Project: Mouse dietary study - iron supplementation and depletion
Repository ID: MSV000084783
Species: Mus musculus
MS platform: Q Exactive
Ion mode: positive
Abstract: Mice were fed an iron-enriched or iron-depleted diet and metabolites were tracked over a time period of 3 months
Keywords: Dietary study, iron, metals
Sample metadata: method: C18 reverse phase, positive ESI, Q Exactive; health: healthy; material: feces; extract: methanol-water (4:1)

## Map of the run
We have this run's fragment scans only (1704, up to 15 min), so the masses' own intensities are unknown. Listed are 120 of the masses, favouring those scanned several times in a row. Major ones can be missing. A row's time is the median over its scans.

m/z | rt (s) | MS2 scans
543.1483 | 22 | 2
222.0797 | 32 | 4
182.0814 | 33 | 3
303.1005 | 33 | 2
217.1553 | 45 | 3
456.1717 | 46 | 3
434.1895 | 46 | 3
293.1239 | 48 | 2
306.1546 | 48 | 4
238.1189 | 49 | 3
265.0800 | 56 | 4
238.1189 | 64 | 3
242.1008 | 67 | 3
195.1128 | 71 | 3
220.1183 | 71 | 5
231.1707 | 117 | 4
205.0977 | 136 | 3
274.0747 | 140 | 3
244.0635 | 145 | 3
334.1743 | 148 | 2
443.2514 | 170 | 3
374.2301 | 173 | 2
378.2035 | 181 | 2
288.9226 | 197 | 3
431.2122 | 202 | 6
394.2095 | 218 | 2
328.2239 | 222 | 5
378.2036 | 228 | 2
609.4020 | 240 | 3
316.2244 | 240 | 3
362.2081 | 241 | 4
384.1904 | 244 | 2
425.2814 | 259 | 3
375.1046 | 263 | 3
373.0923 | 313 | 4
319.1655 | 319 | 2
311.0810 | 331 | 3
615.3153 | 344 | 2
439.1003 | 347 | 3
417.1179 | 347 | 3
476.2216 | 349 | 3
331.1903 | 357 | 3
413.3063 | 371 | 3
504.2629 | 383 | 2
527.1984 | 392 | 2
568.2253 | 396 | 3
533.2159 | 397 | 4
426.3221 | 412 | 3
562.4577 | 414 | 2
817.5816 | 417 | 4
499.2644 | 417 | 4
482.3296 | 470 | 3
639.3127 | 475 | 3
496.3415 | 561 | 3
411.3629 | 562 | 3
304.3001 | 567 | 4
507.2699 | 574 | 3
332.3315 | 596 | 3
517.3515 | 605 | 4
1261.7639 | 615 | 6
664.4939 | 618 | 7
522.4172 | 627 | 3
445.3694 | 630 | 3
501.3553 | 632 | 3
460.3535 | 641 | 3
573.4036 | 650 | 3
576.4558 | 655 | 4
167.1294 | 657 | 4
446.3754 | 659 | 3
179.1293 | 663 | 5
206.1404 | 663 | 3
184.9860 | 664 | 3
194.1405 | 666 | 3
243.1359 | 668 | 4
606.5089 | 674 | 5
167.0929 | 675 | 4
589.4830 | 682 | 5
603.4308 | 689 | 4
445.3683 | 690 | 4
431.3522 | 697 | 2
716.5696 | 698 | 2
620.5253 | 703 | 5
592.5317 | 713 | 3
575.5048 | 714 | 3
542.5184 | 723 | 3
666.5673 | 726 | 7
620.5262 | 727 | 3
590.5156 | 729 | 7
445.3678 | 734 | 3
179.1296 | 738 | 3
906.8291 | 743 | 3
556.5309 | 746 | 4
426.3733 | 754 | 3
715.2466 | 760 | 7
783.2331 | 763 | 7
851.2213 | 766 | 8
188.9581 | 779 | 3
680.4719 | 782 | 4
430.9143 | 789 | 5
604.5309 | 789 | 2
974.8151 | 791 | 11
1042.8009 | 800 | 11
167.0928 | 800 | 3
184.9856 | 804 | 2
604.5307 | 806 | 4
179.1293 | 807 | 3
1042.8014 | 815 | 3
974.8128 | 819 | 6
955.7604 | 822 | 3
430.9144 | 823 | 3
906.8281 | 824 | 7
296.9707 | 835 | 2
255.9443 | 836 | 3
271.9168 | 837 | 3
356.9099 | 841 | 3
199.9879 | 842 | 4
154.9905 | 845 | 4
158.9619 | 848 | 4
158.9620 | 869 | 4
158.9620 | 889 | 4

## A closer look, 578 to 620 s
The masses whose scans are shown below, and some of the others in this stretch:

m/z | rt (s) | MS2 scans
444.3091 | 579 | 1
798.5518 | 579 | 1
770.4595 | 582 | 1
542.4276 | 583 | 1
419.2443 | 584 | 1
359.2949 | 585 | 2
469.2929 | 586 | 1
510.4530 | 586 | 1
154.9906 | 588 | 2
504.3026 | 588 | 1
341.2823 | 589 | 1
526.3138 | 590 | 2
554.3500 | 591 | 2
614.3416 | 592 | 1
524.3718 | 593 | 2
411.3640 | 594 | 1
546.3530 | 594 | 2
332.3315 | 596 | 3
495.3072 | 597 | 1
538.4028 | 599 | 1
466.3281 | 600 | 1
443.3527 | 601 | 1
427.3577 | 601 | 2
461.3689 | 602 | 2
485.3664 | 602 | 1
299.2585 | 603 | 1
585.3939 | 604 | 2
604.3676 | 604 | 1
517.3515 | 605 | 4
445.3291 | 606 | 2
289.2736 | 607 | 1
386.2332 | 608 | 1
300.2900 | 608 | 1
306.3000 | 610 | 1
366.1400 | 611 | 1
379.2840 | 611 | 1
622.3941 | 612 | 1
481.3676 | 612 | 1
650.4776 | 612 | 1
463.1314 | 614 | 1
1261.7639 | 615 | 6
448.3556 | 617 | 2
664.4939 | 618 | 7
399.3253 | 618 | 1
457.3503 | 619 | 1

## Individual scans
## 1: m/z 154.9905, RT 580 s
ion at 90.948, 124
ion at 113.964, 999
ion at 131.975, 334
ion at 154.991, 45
Likely inorganic or metal-containing ion.

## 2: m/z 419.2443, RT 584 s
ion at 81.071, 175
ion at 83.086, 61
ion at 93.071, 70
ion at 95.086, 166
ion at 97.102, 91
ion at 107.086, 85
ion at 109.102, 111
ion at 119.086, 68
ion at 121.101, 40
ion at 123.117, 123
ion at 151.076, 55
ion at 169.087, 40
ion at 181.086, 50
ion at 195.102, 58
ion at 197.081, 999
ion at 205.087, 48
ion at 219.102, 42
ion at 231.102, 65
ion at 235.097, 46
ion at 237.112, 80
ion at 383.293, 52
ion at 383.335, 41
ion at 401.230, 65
Ion C24H35O6+, likely [M+H]+ of C24H34O6; structure open. Likely class: Prenol lipids.
Ranked candidates for C24H34O6 [M+H]+:
  COC1=C(OC)C(=O)C(CC=C(C)CCC=C(C)CCCC(C)C(=O)O)=C(C)C1=O (in silico) 0.11
  something else 0.89
Fragment ions:
  m/z 81.071 C6H9+
  m/z 83.086 C6H11+
  m/z 93.071 C7H9+
  m/z 95.086 C7H11+
  m/z 97.102 C7H13+
  m/z 107.086 C8H11+
  m/z 109.102 C8H13+
  m/z 119.086 C9H11+
  m/z 121.101 C9H13+
  m/z 123.117 C9H15+
  m/z 151.076 C9H11O2+
  m/z 169.087 C9H13O3+
  m/z 181.086 C10H13O3+
  m/z 195.102 C11H15O3+
  m/z 197.081 C10H13O4+
  m/z 205.087 C12H13O3+
  m/z 219.102 C13H15O3+
  m/z 231.102 C14H15O3+
  m/z 235.097 C13H15O4+
  m/z 237.112 C13H17O4+

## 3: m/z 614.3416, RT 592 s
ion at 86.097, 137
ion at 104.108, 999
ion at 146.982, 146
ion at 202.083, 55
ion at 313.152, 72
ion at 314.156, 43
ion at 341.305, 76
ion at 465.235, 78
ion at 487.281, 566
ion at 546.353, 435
Fragments with one fitting formula: 104.108 C5H14NO+, 86.097 C5H12N+. Commonly read as 104.108 (choline), though other structures fit. No formula scored well. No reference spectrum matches.

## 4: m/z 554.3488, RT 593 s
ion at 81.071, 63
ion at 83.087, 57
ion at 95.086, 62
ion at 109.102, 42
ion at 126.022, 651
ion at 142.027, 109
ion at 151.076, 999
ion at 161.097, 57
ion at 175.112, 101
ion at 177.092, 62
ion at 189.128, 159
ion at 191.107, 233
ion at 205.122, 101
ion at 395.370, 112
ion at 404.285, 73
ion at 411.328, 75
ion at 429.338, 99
Ion C30H52NO6S+, likely [M+H]+ of C30H51NO6S; structure open. A better scan would help confirm this.
Ranked candidates for C30H51NO6S [M+H]+:
  Cc1c(O)cc2c(c1C)OC(C)(CCCC(C)CCCC(C)CCCC(C)C(=O)NCCS(=O)(=O)O)CC2 (in silico) 0.16
  something else 0.84
Fragment ions:
  m/z 81.071 C6H9+
  m/z 83.087 C6H11+
  m/z 95.086 C7H11+
  m/z 109.102 C8H13+
  m/z 126.022 C2H8NO3S+
  m/z 142.027 C6H6O4+•
  m/z 151.076 C9H11O2+
  m/z 161.097 C11H13O+
  m/z 175.112 C12H15O+
  m/z 177.092 C11H13O2+
  m/z 189.128 C13H17O+
  m/z 191.107 C12H15O2+
  m/z 205.122 C13H17O2+
  m/z 404.285 C21H42NO4S+
  m/z 411.328 C28H43O2+
  m/z 429.338 C28H45O3+

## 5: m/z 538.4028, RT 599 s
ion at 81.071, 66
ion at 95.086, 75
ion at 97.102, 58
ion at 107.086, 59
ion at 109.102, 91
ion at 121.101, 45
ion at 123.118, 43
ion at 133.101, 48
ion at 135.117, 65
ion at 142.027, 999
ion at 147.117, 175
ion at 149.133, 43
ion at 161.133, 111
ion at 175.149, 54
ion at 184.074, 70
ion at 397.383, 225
The ion is C31H57NO4P+. Likely class: Steroids and steroid derivatives.
Fragment ions:
  m/z 81.071 C6H9+
  m/z 95.086 C7H11+
  m/z 97.102 C7H13+
  m/z 107.086 C8H11+
  m/z 109.102 C8H13+
  m/z 121.101 C9H13+
  m/z 123.118 C9H15+
  m/z 133.101 C10H13+
  m/z 135.117 C10H15+
  m/z 142.027 C2H9NO4P+
  m/z 147.117 C11H15+
  m/z 149.133 C11H17+
  m/z 161.133 C12H17+
  m/z 175.149 C13H19+
  m/z 184.074 C5H15NO4P+
  m/z 397.383 C29H49+

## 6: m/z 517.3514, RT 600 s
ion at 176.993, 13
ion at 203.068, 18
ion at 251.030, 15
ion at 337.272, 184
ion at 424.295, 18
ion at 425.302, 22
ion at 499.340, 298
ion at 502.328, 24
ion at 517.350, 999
Best ion formula, uncertain: C29H50NaO6+.
Fragment ions:
  m/z 203.068 C10H12NaO3+
  m/z 337.272 C19H38NaO3+
  m/z 425.302 C26H42NaO3+ loss of C3H8O3
  m/z 499.340 C29H48NaO5+ loss of H2O
  m/z 517.350 precursor

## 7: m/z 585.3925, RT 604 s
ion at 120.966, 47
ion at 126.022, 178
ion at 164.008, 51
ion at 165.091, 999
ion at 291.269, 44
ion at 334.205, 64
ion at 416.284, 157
Ion C31H57N2O6S+, likely [M+NH4]+ of C31H53NO6S; structure open.
Ranked candidates for C31H53NO6S [M+NH4]+:
  Cc1c(C)c2c(c(C)c1O)CCC(C)(CCCC(C)CCCC(C)CCCC(C)C(=O)NCCS(=O)(=O)O)O2 (in silico) 0.17
  something else 0.83
Fragment ions:
  m/z 126.022 C2H8NO3S+
  m/z 165.091 C10H13O2+
  m/z 291.269 C20H35O+
  m/z 334.205 C16H32NO4S+
  m/z 416.284 C22H42NO4S+

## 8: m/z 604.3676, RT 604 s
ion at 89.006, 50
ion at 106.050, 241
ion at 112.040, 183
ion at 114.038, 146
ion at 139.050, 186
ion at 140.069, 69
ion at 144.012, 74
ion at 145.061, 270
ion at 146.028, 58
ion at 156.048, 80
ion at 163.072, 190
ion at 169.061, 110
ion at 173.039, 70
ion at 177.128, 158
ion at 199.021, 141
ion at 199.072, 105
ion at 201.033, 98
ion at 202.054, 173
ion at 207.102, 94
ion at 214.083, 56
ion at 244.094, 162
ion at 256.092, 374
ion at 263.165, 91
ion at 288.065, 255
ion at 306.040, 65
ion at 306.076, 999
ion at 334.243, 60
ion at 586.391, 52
Fragments with one fitting formula: 169.061 C7H9N2O3+, 145.061 C5H9N2O3+, 139.050 C6H7N2O2+, 112.040 C5H6NO2+, 106.050 C3H8NO3+. No formula scored well. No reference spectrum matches.

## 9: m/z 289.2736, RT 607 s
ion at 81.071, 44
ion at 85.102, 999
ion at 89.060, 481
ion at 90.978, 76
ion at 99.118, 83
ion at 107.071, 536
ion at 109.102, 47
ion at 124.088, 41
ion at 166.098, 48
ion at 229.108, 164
Ion C17H37O3+, likely [M+H]+ of C17H36O3; structure open. Likely class: Organooxygen compounds.
Ranked candidates for C17H36O3 [M+H]+:
  2-(2-tridecoxyethoxy)ethanol, CCCCCCCCCCCCCOCCOCCO 0.39
  2-[2-(11-methyldodecoxy)ethoxy]ethanol, CC(C)CCCCCCCCCCOCCOCCO 0.04
  CCC(C)CCCCCCCCCOCCOCCO (in silico) 0.03
  something else 0.54
Fragment ions:
  m/z 81.071 C6H9+
  m/z 85.102 C6H13+
  m/z 99.118 C7H15+
  m/z 107.071 C4H11O3+
  m/z 109.102 C8H13+

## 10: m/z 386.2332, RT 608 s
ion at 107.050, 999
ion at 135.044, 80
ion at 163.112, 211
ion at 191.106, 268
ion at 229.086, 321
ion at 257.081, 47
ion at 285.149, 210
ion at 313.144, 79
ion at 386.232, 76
The ion is C23H32NO4+. Likely class: Benzene and substituted derivatives.
Fragment ions:
  m/z 107.050 C7H7O+
  m/z 135.044 C8H7O2+
  m/z 163.112 C11H15O+
  m/z 191.106 C12H15O2+
  m/z 229.086 C14H13O3+
  m/z 257.081 C15H13O4+
  m/z 285.149 C18H21O3+
  m/z 313.144 C19H21O4+ loss of C4H11N
  m/z 386.232 precursor

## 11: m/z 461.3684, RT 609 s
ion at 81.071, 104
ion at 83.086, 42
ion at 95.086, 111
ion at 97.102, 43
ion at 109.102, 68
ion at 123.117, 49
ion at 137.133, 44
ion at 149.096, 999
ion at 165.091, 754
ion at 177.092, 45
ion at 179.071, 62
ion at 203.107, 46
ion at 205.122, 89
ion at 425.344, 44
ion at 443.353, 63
Fragments with one fitting formula: 149.096 C10H13O+, 109.102 C8H13+, 95.086 C7H11+, 81.071 C6H9+. No formula scored well. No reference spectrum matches.

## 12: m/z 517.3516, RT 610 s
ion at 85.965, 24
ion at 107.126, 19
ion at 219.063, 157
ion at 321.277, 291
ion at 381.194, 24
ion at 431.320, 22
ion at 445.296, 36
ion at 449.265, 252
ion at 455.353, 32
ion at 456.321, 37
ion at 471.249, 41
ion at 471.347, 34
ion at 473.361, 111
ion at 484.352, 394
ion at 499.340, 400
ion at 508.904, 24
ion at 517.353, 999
Ion C29H50NaO6+, likely [M+Na]+ of C29H50O6; structure open.
Fragment ions:
  m/z 219.063 C10H12NaO4+
  m/z 321.277 C19H38NaO2+
  m/z 455.353 C28H48NaO3+ loss of CH2O3
  m/z 471.347 C28H48NaO4+ loss of CH2O2
  m/z 473.361 C28H50NaO4+ loss of CO2
  m/z 499.340 C29H48NaO5+ loss of H2O
  m/z 517.353 precursor

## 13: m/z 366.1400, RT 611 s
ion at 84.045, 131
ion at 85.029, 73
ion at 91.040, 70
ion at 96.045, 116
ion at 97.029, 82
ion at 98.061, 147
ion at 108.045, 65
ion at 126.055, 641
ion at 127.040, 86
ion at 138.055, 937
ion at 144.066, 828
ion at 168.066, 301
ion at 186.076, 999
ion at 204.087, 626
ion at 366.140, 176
The ion is C14H24NO10+. Likely class: Organooxygen compounds.
Fragment ions:
  m/z 84.045 C4H6NO+
  m/z 85.029 C4H5O2+
  m/z 91.040 C3H7O3+
  m/z 96.045 C5H6NO+
  m/z 97.029 C5H5O2+
  m/z 98.061 C5H8NO+
  m/z 108.045 C6H6NO+
  m/z 126.055 C6H8NO2+
  m/z 127.040 C6H7O3+
  m/z 138.055 C7H8NO2+
  m/z 144.066 C6H10NO3+
  m/z 168.066 C8H10NO3+
  m/z 186.076 C8H12NO4+
  m/z 204.087 C8H14NO5+
  m/z 366.140 precursor

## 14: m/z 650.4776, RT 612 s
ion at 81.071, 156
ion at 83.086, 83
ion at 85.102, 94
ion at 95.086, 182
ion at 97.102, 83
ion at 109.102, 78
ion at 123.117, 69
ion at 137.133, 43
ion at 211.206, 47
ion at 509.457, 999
Level 3: PE 29:0 | C34H68NO8P | [M+H]+.
Fragment ions:
  m/z 81.071 C6H9+
  m/z 83.086 C6H11+
  m/z 85.102 C6H13+
  m/z 95.086 C7H11+
  m/z 97.102 C7H13+
  m/z 109.102 C8H13+
  m/z 123.117 C9H15+
  m/z 137.133 C10H17+
  m/z 211.206 C14H27O+
  m/z 509.457 C32H61O4+

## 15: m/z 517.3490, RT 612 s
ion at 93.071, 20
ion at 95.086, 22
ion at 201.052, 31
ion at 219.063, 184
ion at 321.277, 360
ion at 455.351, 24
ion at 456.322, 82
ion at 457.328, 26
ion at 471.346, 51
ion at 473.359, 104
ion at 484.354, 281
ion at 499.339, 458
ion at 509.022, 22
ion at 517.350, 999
Ion C29H50NaO6+, likely [M+Na]+ of C29H50O6; structure open.
Fragment ions:
  m/z 93.071 C7H9+
  m/z 95.086 C7H11+
  m/z 201.052 C10H10NaO3+
  m/z 219.063 C10H12NaO4+
  m/z 321.277 C19H38NaO2+
  m/z 455.351 C28H48NaO3+ loss of CH2O3
  m/z 471.346 C28H48NaO4+ loss of CH2O2
  m/z 473.359 C28H50NaO4+ loss of CO2
  m/z 499.339 C29H48NaO5+ loss of H2O
  m/z 517.350 precursor

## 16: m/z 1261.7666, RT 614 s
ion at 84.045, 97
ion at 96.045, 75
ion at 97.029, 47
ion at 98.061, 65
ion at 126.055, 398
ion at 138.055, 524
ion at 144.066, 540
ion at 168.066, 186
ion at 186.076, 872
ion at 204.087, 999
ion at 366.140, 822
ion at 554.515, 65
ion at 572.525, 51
Best ion formula, uncertain: C60H113N2O25+. Another ion of the same compound would help confirm this.
Fragment ions:
  m/z 84.045 C4H6NO+
  m/z 96.045 C5H6NO+
  m/z 97.029 C5H5O2+
  m/z 98.061 C5H8NO+
  m/z 126.055 C6H8NO2+
  m/z 138.055 C7H8NO2+
  m/z 144.066 C6H10NO3+
  m/z 168.066 C8H10NO3+
  m/z 186.076 C8H12NO4+
  m/z 204.087 C8H14NO5+
  m/z 366.140 C14H24NO10+

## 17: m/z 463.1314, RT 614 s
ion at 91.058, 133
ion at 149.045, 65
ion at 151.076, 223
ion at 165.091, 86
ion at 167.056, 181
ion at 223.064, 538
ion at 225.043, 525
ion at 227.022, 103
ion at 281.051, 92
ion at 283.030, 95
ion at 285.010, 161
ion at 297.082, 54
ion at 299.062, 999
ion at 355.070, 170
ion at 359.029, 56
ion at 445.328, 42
Likely siloxane background ion.

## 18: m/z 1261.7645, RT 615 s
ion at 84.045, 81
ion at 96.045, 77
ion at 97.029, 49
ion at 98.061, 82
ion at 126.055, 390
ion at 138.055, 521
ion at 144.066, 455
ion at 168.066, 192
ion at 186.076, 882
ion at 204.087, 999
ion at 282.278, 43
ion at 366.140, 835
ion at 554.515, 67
Best ion formula, uncertain: C60H113N2O25+. Another ion of the same compound would help confirm this.
Fragment ions:
  m/z 84.045 C4H6NO+
  m/z 96.045 C5H6NO+
  m/z 97.029 C5H5O2+
  m/z 98.061 C5H8NO+
  m/z 126.055 C6H8NO2+
  m/z 138.055 C7H8NO2+
  m/z 144.066 C6H10NO3+
  m/z 168.066 C8H10NO3+
  m/z 186.076 C8H12NO4+
  m/z 204.087 C8H14NO5+
  m/z 366.140 C14H24NO10+

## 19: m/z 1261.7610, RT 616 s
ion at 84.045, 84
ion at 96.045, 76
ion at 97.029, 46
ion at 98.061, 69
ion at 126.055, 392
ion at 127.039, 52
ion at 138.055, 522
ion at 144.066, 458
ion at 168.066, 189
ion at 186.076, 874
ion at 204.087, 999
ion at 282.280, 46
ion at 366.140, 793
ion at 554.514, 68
Best ion formula, uncertain: C60H113N2O25+. Another ion of the same compound would help confirm this.
Fragment ions:
  m/z 84.045 C4H6NO+
  m/z 96.045 C5H6NO+
  m/z 97.029 C5H5O2+
  m/z 98.061 C5H8NO+
  m/z 126.055 C6H8NO2+
  m/z 127.039 C6H7O3+
  m/z 138.055 C7H8NO2+
  m/z 144.066 C6H10NO3+
  m/z 168.066 C8H10NO3+
  m/z 186.076 C8H12NO4+
  m/z 204.087 C8H14NO5+
  m/z 282.280 C18H36NO+
  m/z 366.140 C14H24NO10+

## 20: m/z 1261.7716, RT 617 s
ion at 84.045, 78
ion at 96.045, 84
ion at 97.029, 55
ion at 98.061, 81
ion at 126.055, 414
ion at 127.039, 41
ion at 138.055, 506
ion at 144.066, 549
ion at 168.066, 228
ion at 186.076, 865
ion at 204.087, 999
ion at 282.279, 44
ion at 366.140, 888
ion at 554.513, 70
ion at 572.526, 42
Fragments with one fitting formula: 144.066 C6H10NO3+, 138.055 C7H8NO2+, 126.055 C6H8NO2+, 98.061 C5H8NO+, 97.029 C5H5O2+, 96.045 C5H6NO+, 84.045 C4H6NO+. No formula scored well. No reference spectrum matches.

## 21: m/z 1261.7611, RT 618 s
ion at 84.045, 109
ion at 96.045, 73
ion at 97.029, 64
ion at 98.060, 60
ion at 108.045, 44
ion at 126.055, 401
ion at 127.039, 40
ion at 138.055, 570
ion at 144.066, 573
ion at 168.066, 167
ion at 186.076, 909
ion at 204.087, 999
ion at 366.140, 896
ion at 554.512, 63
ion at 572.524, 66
Best ion formula, uncertain: C60H113N2O25+. Another ion of the same compound would help confirm this.
Fragment ions:
  m/z 84.045 C4H6NO+
  m/z 96.045 C5H6NO+
  m/z 97.029 C5H5O2+
  m/z 98.060 C5H8NO+
  m/z 108.045 C6H6NO+
  m/z 126.055 C6H8NO2+
  m/z 127.039 C6H7O3+
  m/z 138.055 C7H8NO2+
  m/z 144.066 C6H10NO3+
  m/z 168.066 C8H10NO3+
  m/z 186.076 C8H12NO4+
  m/z 204.087 C8H14NO5+
  m/z 366.140 C14H24NO10+

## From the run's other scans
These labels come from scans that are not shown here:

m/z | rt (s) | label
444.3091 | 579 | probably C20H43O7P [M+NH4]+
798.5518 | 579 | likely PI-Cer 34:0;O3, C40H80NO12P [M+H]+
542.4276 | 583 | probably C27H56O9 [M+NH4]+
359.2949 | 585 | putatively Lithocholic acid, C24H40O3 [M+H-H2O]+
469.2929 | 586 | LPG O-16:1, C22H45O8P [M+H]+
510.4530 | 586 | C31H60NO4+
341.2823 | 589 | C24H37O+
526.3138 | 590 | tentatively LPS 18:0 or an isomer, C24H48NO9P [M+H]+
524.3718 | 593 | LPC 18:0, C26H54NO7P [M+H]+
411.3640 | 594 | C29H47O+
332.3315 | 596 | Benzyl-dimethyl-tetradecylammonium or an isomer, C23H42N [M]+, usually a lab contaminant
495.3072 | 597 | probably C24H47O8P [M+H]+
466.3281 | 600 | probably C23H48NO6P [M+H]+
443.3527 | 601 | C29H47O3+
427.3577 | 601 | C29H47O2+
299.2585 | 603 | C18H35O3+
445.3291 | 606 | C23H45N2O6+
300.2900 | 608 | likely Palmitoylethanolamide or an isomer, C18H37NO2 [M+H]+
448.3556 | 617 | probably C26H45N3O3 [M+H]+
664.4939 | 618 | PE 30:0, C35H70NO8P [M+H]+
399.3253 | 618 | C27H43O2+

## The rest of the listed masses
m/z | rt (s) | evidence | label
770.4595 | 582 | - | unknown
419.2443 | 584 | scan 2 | probably C24H34O6 [M+H]+
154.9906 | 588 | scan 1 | probably an inorganic or metal-containing ion
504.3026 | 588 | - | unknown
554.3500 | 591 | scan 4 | probably C30H51NO6S [M+H]+
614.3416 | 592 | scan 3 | unknown
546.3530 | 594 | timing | probably [M+Na]+ of the molecule that gives 524.3718 (LPC 18:0)
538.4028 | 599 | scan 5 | C31H57NO4P+
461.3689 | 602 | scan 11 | unknown
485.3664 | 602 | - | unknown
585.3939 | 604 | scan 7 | probably C31H53NO6S [M+NH4]+
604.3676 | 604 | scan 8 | unknown
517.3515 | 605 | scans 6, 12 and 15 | probably C29H50O6 [M+Na]+
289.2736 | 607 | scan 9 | probably C17H36O3 [M+H]+
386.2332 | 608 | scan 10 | C23H32NO4+
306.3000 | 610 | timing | probably [M+NH4]+ of the molecule that gives 289.2736 (C17H36O3)
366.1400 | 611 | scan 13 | C14H24NO10+
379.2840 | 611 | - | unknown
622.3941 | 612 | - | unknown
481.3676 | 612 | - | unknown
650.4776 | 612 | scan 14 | PE 29:0, C34H68NO8P [M+H]+
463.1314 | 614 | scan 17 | probably a siloxane background ion
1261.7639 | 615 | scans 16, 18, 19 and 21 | tentatively C60H113N2O25+
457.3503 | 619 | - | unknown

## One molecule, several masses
- At 593 s, 2 masses probably come from one molecule, LPC 18:0 (C26H54NO7P): 524.3718 [M+H]+ and 546.3530 [M+Na]+.
- At 607 s, 2 masses probably come from one molecule, C17H36O3: 289.2736 [M+H]+ and 306.3000 [M+NH4]+.